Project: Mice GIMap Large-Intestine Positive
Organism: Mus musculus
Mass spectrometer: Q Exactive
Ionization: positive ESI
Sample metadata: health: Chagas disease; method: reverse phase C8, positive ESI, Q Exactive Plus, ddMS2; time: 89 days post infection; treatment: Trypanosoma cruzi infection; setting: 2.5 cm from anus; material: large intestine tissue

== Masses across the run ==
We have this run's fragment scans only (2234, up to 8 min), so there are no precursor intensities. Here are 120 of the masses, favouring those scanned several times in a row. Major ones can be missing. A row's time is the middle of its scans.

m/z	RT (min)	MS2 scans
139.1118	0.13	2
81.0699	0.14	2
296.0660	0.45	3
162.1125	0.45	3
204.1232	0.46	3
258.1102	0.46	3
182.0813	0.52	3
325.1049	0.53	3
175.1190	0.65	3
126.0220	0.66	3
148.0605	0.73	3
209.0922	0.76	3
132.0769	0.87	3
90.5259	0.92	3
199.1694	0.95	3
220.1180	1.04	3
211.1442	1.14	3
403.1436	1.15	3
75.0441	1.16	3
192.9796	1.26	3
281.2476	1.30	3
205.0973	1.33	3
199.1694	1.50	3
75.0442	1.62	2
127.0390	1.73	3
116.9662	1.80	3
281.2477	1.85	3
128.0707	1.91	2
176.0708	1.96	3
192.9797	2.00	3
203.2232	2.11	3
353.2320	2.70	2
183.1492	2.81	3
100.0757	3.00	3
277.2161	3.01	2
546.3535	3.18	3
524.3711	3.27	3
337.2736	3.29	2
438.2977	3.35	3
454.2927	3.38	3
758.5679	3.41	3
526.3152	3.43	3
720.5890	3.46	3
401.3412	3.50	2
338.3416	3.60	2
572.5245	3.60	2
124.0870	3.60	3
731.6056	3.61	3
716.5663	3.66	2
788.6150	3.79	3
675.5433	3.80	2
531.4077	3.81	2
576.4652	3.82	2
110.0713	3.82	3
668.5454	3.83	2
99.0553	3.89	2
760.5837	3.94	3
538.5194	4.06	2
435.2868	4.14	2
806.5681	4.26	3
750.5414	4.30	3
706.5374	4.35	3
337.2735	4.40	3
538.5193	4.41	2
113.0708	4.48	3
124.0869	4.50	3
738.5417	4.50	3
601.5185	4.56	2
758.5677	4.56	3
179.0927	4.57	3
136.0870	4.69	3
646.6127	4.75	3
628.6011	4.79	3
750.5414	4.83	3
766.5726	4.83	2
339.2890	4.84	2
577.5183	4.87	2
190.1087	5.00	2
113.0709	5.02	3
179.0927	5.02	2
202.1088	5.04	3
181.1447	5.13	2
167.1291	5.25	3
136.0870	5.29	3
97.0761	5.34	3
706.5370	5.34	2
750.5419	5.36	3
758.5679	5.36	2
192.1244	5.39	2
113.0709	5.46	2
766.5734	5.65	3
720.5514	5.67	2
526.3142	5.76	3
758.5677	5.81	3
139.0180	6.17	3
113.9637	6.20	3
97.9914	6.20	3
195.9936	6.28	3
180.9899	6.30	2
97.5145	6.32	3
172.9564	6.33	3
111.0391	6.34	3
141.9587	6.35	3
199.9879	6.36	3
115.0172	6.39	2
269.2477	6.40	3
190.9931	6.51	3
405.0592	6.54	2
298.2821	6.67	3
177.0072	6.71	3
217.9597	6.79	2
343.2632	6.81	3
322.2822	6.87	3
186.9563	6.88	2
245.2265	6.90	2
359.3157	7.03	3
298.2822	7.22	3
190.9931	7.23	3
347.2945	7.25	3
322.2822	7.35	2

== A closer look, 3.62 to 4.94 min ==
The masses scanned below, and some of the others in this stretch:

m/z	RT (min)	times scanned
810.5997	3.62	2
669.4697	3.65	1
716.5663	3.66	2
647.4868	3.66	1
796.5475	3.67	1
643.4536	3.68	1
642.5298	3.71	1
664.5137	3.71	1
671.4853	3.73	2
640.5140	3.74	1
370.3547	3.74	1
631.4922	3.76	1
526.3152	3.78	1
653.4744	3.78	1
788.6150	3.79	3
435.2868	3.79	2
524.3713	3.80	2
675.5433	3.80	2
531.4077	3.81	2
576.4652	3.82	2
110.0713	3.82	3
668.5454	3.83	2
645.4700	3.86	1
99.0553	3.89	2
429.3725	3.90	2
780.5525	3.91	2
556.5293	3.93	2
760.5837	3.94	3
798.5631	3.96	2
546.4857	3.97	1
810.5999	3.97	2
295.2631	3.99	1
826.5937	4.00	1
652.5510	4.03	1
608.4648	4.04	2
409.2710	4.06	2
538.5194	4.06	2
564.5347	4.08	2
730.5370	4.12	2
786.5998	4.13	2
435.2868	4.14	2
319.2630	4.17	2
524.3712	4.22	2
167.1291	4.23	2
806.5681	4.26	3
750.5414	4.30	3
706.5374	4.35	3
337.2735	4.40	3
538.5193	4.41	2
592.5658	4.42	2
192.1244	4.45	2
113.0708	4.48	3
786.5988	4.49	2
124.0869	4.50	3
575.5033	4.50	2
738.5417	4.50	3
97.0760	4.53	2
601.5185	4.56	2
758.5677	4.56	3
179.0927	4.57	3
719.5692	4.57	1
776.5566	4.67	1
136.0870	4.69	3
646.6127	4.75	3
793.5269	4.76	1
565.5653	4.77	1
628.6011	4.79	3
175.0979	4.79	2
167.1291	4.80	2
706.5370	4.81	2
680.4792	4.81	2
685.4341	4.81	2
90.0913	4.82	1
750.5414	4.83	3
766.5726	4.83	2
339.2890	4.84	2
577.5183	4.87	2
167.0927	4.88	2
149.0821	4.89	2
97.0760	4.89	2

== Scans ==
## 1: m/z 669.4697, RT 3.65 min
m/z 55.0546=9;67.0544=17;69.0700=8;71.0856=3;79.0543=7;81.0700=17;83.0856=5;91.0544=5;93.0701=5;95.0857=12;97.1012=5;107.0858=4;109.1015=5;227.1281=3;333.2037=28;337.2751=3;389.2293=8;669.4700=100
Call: Tentative composition C39H66NaO7+.

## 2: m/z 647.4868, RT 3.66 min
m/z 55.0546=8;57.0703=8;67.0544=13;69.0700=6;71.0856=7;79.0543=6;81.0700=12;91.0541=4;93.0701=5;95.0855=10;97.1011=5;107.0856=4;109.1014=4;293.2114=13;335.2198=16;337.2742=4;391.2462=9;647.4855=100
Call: Tentative composition C37H68NaO7+.

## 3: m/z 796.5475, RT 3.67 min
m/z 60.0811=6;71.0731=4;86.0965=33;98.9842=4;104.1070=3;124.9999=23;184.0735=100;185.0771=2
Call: C44H79NO9P+; most likely C44H78NO9P as [M+H]+. No structure assigned.

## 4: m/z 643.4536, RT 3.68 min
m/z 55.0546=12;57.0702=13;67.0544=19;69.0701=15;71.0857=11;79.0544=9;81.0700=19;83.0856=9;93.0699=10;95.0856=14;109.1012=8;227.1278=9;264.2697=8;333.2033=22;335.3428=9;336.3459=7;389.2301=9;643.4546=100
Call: By mass alone: 95.0856 C7H11+, 81.0700 C6H9+, 69.0701 C5H9+, 67.0544 C5H7+, 57.0702 C4H9+. Formula candidates: C34H63N2O9+ 0.20. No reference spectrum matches.

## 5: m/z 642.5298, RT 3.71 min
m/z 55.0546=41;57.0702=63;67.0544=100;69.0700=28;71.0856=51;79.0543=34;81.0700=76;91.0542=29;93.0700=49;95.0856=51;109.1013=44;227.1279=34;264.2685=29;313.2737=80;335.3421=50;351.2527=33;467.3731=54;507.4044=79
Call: By mass alone: 95.0856 C7H11+, 81.0700 C6H9+, 71.0856 C5H11+, 67.0544 C5H7+, 57.0702 C4H9+. Formula candidates: C37H72NO7+ 0.81. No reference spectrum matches.

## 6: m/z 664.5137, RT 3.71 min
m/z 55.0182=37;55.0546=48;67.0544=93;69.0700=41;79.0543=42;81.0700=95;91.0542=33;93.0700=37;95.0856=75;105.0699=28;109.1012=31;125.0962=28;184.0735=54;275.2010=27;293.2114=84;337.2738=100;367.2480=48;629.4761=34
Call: Mass differences fit H2O + NH3 to 629.4761. By mass alone: 95.0856 C7H11+, 81.0700 C6H9+, 79.0543 C6H7+, 67.0544 C5H7+, 55.0546 C4H7+. Formula candidates: C39H70NO7+ 0.79. The first would be C39H69NO7 as [M+H]+. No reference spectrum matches.

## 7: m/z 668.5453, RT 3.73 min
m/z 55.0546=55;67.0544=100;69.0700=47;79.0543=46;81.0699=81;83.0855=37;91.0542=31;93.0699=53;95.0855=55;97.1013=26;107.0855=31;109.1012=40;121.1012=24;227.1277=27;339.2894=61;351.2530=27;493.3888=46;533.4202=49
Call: Tentative composition C39H74NO7+.

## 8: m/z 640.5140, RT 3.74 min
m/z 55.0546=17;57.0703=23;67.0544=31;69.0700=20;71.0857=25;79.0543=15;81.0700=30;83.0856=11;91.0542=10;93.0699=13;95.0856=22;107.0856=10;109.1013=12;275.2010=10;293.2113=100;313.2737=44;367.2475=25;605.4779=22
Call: Mass differences fit H2O + NH3 to 605.4779. Tentative composition C37H70NO7+.

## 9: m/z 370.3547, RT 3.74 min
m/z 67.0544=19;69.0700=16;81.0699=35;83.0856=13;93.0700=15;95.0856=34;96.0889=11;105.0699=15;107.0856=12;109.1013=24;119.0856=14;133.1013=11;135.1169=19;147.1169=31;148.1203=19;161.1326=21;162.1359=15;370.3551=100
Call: Ion formula C27H45+; adduct and structure open. What was isolated is the M+1 isotope of that ion.

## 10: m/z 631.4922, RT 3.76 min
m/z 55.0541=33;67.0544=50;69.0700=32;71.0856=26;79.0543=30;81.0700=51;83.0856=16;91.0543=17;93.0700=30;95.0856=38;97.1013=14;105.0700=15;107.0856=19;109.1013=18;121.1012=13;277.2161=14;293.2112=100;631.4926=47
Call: Tentative composition C39H67O6+. Class: Glycerolipids. Another ion of the same compound would help confirm this.

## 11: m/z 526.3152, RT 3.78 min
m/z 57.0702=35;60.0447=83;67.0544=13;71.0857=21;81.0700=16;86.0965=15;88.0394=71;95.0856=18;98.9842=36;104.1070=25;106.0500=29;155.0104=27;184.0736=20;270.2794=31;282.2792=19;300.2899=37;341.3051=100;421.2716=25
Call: A weak lead: LPS 18:0, C24H48NO9P, [M+H]+.

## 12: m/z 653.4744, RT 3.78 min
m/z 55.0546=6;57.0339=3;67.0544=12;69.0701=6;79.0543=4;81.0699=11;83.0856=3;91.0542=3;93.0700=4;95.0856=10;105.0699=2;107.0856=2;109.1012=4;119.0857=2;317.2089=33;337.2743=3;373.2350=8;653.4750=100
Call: Tentative composition C39H66NaO6+.

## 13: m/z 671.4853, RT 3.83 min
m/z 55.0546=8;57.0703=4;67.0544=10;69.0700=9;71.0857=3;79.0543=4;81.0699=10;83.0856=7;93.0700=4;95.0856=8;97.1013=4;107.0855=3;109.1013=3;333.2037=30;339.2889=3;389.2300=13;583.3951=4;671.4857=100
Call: Tentative composition C39H68NaO7+.

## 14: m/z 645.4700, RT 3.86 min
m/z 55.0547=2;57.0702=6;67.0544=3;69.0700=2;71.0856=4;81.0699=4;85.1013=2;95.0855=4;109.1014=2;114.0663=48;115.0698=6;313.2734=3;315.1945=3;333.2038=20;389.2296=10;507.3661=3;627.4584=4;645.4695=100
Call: Tentative composition C37H66NaO7+.

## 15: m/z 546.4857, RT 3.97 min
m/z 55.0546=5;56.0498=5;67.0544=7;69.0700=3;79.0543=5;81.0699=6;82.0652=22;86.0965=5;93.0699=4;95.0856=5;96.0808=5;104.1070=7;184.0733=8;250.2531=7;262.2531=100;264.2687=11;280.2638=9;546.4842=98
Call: Likely the lipid Cer 33:1;O2 (C33H65NO3, [M+Na]+). Another ion of the same compound would help confirm this.

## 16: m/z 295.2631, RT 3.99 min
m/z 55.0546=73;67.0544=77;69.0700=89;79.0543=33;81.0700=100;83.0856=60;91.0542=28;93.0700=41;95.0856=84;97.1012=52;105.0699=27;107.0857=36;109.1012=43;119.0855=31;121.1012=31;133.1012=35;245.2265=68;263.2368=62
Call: Mass differences fit CH4O to 263.2368. A weak lead: FA 18:1;O methyl ester, C19H36O3, [M+H-H2O]+.

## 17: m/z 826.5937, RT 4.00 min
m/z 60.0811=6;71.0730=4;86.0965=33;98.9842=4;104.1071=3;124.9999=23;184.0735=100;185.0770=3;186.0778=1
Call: C46H85NO9P+; most likely C46H84NO9P as [M+H]+. No structure assigned. Class: Glycerophospholipids.

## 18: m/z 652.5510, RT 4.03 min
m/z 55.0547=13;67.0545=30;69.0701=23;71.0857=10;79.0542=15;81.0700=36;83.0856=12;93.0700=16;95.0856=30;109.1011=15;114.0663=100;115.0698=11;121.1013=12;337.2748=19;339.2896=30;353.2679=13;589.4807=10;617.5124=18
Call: Mass differences fit H2O + NH3 to 617.5124. Ion formula C39H74NO6+; adduct and structure open. Class: Glycerolipids.

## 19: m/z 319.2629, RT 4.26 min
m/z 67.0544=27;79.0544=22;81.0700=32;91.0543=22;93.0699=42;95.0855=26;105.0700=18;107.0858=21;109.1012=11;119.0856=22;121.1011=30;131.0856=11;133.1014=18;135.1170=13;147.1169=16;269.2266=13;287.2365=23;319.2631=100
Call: Mass differences fit CH4O to 287.2365. A weak lead: FA 20:3;O methyl ester, C21H36O3, [M+H-H2O]+.

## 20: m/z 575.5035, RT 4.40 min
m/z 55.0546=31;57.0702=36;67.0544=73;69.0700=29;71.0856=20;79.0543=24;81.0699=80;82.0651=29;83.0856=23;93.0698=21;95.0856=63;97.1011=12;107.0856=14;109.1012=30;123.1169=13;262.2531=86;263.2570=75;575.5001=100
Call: By mass alone: 95.0856 C7H11+, 81.0699 C6H9+, 67.0544 C5H7+, 57.0702 C4H9+, 55.0546 C4H7+. Formula: undetermined. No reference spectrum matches.

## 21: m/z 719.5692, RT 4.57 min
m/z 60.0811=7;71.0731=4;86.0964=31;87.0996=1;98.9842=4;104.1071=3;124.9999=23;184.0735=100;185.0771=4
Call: C39H80N2O7P+; most likely C39H79N2O7P as [M+H]+. No structure assigned.

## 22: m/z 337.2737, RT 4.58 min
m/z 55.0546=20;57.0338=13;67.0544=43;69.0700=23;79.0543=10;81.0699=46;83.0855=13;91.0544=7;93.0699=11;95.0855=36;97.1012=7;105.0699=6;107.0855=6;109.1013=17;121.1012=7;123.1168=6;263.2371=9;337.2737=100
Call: Likely the lipid MG 18:2 (C21H38O4, [M+H-H2O]+).

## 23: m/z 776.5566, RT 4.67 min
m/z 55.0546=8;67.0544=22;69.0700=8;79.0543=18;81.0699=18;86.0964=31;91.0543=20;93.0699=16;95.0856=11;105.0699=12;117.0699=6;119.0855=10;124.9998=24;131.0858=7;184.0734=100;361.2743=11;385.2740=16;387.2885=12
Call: Tentative composition C45H79NO7P+. Class: Glycerophospholipids.

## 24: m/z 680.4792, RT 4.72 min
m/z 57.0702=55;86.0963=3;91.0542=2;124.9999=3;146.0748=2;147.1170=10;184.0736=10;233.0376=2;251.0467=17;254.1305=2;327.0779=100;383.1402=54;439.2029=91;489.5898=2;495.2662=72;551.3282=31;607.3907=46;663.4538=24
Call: Mass differences fit NH3 to 663.4538. [M+NH4]+ of C42H63O4P, probably Tris(2,4-di-tert-butylphenyl)phosphate, CC(C)(C)c1ccc(OP(=O)(Oc2ccc(C(C)(C)C)cc2C(C)(C)C)Oc2ccc(C(C)(C)C)cc2C(C)(C)C)c(C(C)(C)C)c1.
Chance of each structure for C42H63O4P [M+NH4]+: Tris(2,4-di-tert-butylphenyl)phosphate, CC(C)(C)c1ccc(OP(=O)(Oc2ccc(C(C)(C)C)cc2C(C)(C)C)Oc2ccc(C(C)(C)C)cc2C(C)(C)C)c(C(C)(C)C)c1 (0.71) | not listed (0.29)

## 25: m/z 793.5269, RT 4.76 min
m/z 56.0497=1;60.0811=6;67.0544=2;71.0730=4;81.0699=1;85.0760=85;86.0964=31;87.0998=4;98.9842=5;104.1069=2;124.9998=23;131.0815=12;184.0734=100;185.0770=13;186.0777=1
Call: By mass alone: 131.0815 C5H11N2O2+, 86.0964 C5H12N+, 85.0760 C4H9N2+, 60.0811 C3H10N+. Formula: undetermined. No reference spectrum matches.

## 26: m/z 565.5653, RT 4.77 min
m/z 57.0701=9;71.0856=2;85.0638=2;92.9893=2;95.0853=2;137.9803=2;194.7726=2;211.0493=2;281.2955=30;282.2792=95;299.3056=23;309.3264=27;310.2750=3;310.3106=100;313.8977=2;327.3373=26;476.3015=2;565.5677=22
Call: Likely N-[2-(hexadecanoylamino)ethyl]octadecanamide, CCCCCCCCCCCCCCCCCC(=O)NCCNC(=O)CCCCCCCCCCCCCCC or a close isomer (C36H72N2O2, [M+H]+). Class: Fatty Acyls.

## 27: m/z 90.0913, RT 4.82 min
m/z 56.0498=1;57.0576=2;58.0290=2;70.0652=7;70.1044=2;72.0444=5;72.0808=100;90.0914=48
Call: Mass differences fit H2O to 72.0808. [M+H]+ of C4H11NO, probably Dimethylethanolamine, CN(C)CCO.
Chance of each structure for C4H11NO [M+H]+: Dimethylethanolamine, CN(C)CCO (0.77) | not listed (0.23)

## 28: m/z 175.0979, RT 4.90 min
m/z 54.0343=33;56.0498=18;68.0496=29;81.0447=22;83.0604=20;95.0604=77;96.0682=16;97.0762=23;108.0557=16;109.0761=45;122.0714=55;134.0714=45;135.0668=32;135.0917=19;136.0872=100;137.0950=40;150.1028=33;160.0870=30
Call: Ion formula C9H11N4+; adduct and structure open. A better scan would help confirm this.

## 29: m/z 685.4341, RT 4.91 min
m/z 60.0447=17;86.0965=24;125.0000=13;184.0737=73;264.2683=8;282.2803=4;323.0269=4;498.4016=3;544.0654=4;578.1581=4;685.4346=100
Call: Appears at about the same time as scan 24, and the two masses fit one molecule, C42H63O4P, as [M+NH4]+ there and [M+Na]+ here. Without that clue: By mass alone: 86.0965 C5H12N+, 60.0447 C2H6NO+. Formula candidates: C39H62N2O6P+ 0.08. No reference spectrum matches.

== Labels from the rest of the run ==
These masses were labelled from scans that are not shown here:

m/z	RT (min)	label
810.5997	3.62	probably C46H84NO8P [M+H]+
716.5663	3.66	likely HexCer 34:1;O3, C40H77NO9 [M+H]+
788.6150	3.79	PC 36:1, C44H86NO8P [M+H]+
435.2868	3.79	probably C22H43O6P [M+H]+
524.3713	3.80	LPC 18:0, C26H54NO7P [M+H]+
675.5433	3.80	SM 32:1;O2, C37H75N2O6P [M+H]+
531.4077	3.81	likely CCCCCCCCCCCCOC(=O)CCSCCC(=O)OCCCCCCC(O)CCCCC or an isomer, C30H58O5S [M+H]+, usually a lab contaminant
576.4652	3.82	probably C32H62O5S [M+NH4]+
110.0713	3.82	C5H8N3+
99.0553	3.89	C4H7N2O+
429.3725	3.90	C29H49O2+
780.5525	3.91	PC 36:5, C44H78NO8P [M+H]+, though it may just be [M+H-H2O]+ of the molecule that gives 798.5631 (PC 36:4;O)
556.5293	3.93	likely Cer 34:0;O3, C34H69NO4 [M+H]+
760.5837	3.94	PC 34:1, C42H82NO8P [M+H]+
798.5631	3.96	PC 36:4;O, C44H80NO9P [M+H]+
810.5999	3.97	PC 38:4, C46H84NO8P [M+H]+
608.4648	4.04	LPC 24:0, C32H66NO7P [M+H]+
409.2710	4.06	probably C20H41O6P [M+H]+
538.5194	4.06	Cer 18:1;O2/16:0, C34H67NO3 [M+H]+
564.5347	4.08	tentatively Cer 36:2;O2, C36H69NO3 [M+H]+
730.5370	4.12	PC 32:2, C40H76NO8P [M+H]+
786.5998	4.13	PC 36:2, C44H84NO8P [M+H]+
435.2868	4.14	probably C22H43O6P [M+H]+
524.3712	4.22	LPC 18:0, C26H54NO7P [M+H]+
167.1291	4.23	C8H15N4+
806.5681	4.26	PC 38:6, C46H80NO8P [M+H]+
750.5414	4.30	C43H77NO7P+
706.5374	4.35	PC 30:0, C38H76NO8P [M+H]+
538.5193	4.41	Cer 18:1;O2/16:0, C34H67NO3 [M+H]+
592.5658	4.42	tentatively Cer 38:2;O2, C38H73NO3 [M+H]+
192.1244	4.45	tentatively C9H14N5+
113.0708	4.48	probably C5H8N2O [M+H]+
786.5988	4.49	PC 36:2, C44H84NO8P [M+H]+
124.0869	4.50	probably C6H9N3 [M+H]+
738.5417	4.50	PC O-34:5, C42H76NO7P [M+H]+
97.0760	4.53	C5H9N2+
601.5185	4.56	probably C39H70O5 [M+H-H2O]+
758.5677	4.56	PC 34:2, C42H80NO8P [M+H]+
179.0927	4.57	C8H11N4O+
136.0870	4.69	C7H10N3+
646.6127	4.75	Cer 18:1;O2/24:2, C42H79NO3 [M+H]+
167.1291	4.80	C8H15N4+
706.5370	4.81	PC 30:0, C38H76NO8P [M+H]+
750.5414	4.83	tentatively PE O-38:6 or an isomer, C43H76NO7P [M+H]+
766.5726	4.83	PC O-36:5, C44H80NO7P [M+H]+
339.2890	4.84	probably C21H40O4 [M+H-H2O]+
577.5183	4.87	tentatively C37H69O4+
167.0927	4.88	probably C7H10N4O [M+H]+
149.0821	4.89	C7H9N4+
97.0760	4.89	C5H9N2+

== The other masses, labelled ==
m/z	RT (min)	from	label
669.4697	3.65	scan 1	tentatively C39H66NaO7+
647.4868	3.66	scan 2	tentatively C37H68NaO7+
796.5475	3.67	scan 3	probably C44H78NO9P [M+H]+
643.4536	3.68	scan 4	no label
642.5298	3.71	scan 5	no label
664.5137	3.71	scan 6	no label
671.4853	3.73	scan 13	tentatively C39H68NaO7+
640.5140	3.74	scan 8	tentatively C37H70NO7+
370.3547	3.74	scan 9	perhaps an isotope peak of C27H45+
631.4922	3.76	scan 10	tentatively C39H67O6+
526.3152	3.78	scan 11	tentatively LPS 18:0, C24H48NO9P [M+H]+
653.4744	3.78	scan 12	tentatively C39H66NaO6+
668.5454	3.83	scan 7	tentatively C39H74NO7+
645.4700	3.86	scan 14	tentatively C37H66NaO7+
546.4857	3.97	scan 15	likely Cer 33:1;O2, C33H65NO3 [M+Na]+
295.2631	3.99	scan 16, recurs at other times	tentatively FA 18:1;O methyl ester, C19H36O3 [M+H-H2O]+ (perhaps background, or a peak's tail)
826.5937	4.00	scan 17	probably C46H84NO9P [M+H]+
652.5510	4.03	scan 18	C39H74NO6+
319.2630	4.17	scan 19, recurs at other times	tentatively FA 20:3;O methyl ester, C21H36O3 [M+H-H2O]+ (perhaps background, or a peak's tail)
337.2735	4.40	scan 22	likely MG 18:2, C21H38O4 [M+H-H2O]+
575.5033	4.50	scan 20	no label
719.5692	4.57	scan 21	probably C39H79N2O7P [M+H]+
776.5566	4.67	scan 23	tentatively C45H79NO7P+
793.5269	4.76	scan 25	no label
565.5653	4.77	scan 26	likely N-[2-(hexadecanoylamino)ethyl]octadecanamide or an isomer, C36H72N2O2 [M+H]+, usually a lab contaminant
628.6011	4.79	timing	probably [M+H-H2O]+ of the molecule that gives 646.6127 (Cer 18:1;O2/24:2)
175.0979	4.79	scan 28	probably C9H11N4+
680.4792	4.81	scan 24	likely Tris(2,4-di-tert-butylphenyl)phosphate, C42H63O4P [M+NH4]+, usually a lab contaminant
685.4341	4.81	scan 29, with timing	probably [M+Na]+ of the molecule that gives 680.4792 (likely Tris(2,4-di-tert-butylphenyl)phosphate), usually a lab contaminant
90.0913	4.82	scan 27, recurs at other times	likely Dimethylethanolamine, C4H11NO [M+H]+ (perhaps background, or a peak's tail)

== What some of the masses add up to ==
- At 4.75 min, 2 masses probably come from one molecule, Cer 18:1;O2/24:2 (C42H79NO3): 646.6127 [M+H]+ and 628.6011 [M+H-H2O]+.
- At 4.81 min, 2 masses probably come from one molecule, likely Tris(2,4-di-tert-butylphenyl)phosphate (C42H63O4P), usually a lab contaminant: 680.4792 [M+NH4]+ and 685.4341 [M+Na]+.